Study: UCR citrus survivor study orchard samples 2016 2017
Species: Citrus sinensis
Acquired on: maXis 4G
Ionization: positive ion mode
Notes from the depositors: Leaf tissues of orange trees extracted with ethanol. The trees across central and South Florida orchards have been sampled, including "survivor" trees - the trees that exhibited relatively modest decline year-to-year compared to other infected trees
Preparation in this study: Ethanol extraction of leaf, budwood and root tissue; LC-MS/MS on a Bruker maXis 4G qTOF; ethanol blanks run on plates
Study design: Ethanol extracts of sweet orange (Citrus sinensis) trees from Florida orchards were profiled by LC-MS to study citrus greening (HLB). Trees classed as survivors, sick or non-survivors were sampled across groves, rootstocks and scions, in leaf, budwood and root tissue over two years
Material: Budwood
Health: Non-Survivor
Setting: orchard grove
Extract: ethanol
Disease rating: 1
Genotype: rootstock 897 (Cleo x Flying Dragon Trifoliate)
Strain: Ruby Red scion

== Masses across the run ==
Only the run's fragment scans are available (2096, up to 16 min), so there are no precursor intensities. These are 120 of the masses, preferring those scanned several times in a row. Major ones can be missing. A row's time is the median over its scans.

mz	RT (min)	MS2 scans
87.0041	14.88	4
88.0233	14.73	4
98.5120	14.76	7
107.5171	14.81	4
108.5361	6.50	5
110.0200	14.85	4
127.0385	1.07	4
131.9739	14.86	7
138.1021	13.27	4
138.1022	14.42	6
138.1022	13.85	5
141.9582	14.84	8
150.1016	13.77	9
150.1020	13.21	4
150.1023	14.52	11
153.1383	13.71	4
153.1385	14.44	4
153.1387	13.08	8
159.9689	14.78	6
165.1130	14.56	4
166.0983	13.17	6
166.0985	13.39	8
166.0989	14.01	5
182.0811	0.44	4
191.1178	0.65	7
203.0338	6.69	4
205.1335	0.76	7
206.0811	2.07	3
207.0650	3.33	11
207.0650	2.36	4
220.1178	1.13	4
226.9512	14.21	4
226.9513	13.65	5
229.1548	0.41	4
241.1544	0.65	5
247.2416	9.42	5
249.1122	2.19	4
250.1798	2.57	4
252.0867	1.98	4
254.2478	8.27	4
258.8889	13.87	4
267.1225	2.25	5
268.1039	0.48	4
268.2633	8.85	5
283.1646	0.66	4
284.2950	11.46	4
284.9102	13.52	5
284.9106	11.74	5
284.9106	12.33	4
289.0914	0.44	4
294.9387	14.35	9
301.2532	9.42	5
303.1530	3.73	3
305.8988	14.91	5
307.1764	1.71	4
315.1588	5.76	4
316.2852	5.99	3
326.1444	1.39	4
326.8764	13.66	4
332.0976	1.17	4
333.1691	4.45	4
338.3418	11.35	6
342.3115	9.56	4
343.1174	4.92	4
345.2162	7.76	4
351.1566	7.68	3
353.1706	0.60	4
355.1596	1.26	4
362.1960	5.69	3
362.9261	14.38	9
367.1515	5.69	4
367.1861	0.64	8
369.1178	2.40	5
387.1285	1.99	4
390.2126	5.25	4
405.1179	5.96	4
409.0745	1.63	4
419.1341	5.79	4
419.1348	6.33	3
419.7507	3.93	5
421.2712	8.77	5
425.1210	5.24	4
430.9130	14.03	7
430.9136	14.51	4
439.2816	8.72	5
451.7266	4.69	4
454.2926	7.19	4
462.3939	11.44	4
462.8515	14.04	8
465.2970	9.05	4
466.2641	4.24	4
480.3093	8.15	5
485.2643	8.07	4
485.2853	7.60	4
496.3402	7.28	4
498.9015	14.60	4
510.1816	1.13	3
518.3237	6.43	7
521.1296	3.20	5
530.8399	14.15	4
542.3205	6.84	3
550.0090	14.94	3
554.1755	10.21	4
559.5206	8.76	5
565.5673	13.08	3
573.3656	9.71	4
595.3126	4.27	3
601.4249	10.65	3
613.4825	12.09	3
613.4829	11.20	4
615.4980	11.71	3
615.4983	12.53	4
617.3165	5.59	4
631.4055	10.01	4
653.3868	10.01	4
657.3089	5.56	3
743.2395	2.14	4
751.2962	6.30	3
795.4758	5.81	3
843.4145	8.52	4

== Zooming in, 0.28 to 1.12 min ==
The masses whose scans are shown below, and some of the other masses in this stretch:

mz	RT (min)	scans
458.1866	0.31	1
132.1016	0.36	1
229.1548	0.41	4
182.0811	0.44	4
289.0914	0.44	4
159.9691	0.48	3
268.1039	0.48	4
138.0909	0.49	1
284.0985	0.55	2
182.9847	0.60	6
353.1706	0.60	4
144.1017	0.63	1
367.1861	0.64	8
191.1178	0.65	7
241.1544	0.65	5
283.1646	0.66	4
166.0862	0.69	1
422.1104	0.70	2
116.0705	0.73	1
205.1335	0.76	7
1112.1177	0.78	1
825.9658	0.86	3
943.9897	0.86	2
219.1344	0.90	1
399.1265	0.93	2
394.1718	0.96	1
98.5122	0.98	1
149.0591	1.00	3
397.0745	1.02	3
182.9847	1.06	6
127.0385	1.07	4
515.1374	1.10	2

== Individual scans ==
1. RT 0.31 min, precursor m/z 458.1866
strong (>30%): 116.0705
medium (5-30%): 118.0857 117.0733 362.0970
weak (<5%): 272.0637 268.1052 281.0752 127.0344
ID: Ion formula probably C17H32NO13+. This scan alone may not settle the call. (p = 0.72).
Assigned peaks: 118.0857 = C5H12NO2+; 116.0705 = C5H10NO2+

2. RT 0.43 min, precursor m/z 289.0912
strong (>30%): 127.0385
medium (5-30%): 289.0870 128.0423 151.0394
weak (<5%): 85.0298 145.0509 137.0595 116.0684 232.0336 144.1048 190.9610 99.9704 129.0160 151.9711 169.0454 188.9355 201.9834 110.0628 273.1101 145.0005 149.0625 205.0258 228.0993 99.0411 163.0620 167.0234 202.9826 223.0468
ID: Ion formula C12H17O8+; adduct and structure open. (p = 0.99).
Assigned peaks: 151.0394 = C8H7O3+ (loss of C4H10O5); 127.0385 = C6H7O3+ (loss of C6H10O5)

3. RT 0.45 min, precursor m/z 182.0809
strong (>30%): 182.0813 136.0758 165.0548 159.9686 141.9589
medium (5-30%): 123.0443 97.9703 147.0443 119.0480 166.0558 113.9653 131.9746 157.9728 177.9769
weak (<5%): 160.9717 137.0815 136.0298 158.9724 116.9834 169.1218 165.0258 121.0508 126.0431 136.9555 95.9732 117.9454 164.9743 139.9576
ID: Best structure, with high confidence: Tyrosine, NC(Cc1ccc(O)cc1)C(=O)O (C9H11NO3, [M+H]+). (p = 0.93). Likely class: Carboxylic acids and derivatives.
Structure candidates for C9H11NO3 [M+H]+, most likely first: Tyrosine, NC(Cc1ccc(O)cc1)C(=O)O (93%); something else (7%)
Assigned peaks: 182.0813 = C9H12NO3+ precursor; 165.0548 = C9H9O3+ (loss of NH3); 147.0443 = C9H7O2+ (loss of H2O + NH3); 136.0758 = C8H10NO+ tyrosine immonium; 123.0443 = C7H7O2+ (loss of C2H5NO)

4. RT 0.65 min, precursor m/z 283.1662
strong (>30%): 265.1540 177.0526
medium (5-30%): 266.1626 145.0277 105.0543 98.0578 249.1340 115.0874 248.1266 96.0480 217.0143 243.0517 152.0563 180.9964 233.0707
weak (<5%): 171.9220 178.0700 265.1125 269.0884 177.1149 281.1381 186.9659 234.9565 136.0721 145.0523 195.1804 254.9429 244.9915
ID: Likely formula C14H22N2O4 ([M+H]+, ion C14H23N2O4+). (p = 0.83).
Structure candidates for C14H22N2O4 [M+H]+, most likely first: COc1cc(C(O)CC(=O)NCCCCN)ccc1O (in silico) (19%); COC1=CC(O)(CCC(=O)NCCCCN)C=CC1=O (in silico) (3%); something else (78%)
Assigned peaks: 266.1626 = C14H22N2O3+•; 265.1540 = C14H21N2O3+ (loss of H2O); 145.0277 = C9H5O2+; 115.0874 = C5H11N2O+ (loss of C9H12O3); 105.0543 = C4H9O3+ (loss of C10H14N2O)

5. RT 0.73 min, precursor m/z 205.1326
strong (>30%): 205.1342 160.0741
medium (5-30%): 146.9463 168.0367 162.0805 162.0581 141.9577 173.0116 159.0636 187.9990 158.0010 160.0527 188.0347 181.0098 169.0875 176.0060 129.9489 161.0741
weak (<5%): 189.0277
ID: Ion formula C12H17N2O+; adduct and structure open. This scan alone may not settle the call.

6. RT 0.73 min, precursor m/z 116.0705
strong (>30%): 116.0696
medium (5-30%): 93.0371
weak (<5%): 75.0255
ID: Ion formula probably C5H10NO2+. May be an in-source fragment.

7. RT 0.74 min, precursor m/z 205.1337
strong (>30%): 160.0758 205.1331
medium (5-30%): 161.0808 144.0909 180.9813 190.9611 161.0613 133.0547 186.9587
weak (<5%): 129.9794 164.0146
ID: Likely formula C12H16N2O ([M+H]+, ion C12H17N2O+). (p = 0.87).
Structure candidates for C12H16N2O [M+H]+, most likely first: Bufotenine, CN(C)CCc1c[nH]c2ccc(O)cc12 (29%); Psilocin, CN(C)CCc1c[nH]c2cccc(O)c12 (4%); 5-Methoxygramine, COc1ccc2[nH]cc(CN(C)C)c2c1 (3%); something else (64%)
Assigned peaks: 205.1331 = C12H17N2O+ precursor; 160.0758 = C10H10NO+ (loss of C2H7N)

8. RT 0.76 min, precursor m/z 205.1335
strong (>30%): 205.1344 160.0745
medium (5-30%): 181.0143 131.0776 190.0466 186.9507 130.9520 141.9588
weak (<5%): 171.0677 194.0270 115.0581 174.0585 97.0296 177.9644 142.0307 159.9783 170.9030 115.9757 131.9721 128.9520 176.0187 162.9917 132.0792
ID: Likely formula C12H16N2O ([M+H]+, ion C12H17N2O+).

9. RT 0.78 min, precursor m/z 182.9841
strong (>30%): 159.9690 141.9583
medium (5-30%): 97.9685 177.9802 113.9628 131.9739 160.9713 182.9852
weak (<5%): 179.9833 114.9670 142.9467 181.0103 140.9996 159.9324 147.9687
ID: Likely inorganic or metal-containing ion. (p = 0.80)

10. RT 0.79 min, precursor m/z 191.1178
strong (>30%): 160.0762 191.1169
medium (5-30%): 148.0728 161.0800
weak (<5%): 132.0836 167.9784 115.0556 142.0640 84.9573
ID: Likely formula C11H14N2O ([M+H]+, ion C11H15N2O+). This scan alone may not settle the call. (p = 0.93).
Structure candidates for C11H14N2O [M+H]+, most likely first: N-Methylserotonin, CNCCc1c[nH]c2ccc(O)cc12 (22%); Norpsilocin, CNCCc1c[nH]c2cccc(O)c12 (6%); alline, CN1CCC2(O)c3ccccc3NC12 (4%); something else (68%)
Assigned peaks: 191.1169 = C11H15N2O+ precursor; 160.0762 = C10H10NO+ (loss of CH5N)

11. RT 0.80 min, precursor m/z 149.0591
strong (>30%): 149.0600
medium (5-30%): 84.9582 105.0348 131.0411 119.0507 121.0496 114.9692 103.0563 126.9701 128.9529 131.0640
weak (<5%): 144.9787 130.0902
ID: Ion formula probably C9H9O2+. This scan alone may not settle the call.

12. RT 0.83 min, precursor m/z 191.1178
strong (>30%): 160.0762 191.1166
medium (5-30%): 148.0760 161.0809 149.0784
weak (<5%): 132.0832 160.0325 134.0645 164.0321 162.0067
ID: Likely formula C11H14N2O ([M+H]+, ion C11H15N2O+). (p = 0.93). Likely class: Indoles and derivatives. This scan alone may not settle the call.
Structure candidates for C11H14N2O [M+H]+, most likely first: N-Methylserotonin, CNCCc1c[nH]c2ccc(O)cc12 (22%); Norpsilocin, CNCCc1c[nH]c2cccc(O)c12 (6%); alline, CN1CCC2(O)c3ccccc3NC12 (4%); something else (68%)
Assigned peaks: 191.1166 = C11H15N2O+ precursor; 160.0762 = C10H10NO+ (loss of CH5N); 148.0760 = C9H10NO+ (loss of C2H5N)

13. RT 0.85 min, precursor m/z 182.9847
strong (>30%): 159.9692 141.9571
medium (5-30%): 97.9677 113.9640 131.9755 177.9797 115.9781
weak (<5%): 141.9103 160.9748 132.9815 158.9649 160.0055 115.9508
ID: Likely inorganic or metal-containing ion. (p = 0.80)

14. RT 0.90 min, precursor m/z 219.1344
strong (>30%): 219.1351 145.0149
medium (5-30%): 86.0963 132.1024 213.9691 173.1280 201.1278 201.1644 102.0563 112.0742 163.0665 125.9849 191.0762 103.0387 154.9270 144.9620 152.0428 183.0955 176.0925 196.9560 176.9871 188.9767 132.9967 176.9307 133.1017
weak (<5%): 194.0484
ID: Ion formula C9H19N2O4+; adduct and structure open. This scan alone may not settle the call.

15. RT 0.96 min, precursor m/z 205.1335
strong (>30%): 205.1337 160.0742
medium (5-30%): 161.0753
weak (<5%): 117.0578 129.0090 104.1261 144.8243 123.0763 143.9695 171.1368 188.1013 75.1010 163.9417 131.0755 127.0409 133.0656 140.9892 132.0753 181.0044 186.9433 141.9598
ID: Ion formula C12H17N2O+; adduct and structure open. This scan alone may not settle the call.

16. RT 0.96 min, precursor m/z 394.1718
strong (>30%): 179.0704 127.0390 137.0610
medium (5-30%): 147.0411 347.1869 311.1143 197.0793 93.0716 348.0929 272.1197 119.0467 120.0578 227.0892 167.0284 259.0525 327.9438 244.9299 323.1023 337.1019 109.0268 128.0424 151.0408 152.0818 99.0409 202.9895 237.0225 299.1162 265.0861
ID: Ion formula probably C17H24N5O6+. (p = 0.68).
Assigned peaks: 311.1143 = C16H15N4O3+; 197.0793 = C8H11N3O3+•; 179.0704 = C10H11O3+; 152.0818 = C7H10N3O+; 127.0390 = C6H7O3+

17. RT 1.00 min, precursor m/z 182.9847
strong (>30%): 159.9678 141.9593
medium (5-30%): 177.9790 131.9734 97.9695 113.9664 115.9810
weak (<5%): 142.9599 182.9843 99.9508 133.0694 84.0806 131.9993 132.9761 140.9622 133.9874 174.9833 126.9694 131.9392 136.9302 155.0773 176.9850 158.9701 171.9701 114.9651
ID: Likely inorganic or metal-containing ion. (p = 0.80)

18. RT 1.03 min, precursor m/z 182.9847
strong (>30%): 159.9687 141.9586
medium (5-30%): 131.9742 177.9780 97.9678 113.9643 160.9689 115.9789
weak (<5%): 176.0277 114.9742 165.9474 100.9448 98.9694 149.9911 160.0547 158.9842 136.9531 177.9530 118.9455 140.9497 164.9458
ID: Likely inorganic or metal-containing ion. (p = 0.80)

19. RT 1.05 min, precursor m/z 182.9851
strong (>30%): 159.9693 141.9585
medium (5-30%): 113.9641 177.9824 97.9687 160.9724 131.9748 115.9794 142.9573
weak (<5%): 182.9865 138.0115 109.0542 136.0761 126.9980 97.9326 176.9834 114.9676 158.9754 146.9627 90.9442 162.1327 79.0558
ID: Likely inorganic or metal-containing ion. (p = 0.80)

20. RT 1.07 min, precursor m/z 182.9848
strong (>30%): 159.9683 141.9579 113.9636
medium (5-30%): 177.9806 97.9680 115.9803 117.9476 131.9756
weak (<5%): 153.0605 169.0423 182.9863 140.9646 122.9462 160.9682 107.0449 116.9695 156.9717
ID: Likely inorganic or metal-containing ion. (p = 0.80)

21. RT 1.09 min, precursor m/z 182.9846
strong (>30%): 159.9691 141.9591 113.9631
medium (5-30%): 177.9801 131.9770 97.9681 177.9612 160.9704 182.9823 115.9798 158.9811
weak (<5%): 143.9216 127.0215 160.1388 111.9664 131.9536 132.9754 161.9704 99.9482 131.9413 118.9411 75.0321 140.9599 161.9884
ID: Likely inorganic or metal-containing ion. (p = 0.80)

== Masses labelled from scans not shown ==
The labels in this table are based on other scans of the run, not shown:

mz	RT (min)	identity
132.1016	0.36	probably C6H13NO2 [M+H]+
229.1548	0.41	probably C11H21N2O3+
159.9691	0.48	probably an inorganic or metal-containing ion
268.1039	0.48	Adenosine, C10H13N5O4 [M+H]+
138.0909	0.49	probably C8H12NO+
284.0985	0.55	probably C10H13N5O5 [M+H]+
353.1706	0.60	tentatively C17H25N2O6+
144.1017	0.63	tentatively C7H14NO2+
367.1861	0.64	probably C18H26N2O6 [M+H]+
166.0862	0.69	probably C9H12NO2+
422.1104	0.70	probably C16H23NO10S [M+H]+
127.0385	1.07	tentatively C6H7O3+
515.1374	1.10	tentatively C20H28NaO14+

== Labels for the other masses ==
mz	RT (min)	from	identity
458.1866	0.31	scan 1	tentatively C17H32NO13+
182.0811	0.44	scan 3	Tyrosine, C9H11NO3 [M+H]+
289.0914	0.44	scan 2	C12H17O8+
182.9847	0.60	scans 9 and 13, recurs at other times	probably an inorganic or metal-containing ion (perhaps background, or a peak's tail)
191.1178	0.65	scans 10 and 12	probably C11H14N2O [M+H]+
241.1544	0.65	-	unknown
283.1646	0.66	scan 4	probably C14H22N2O4 [M+H]+
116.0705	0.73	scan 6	tentatively C5H10NO2+
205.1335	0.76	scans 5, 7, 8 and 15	probably C12H16N2O [M+H]+
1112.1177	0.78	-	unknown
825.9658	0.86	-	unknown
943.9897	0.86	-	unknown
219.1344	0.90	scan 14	probably C9H19N2O4+
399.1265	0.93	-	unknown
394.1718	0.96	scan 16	tentatively C17H24N5O6+
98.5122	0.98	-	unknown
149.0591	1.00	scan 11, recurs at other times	tentatively C9H9O2+ (perhaps background, or a peak's tail)
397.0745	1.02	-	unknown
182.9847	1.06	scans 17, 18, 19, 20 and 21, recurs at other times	probably an inorganic or metal-containing ion (perhaps background, or a peak's tail)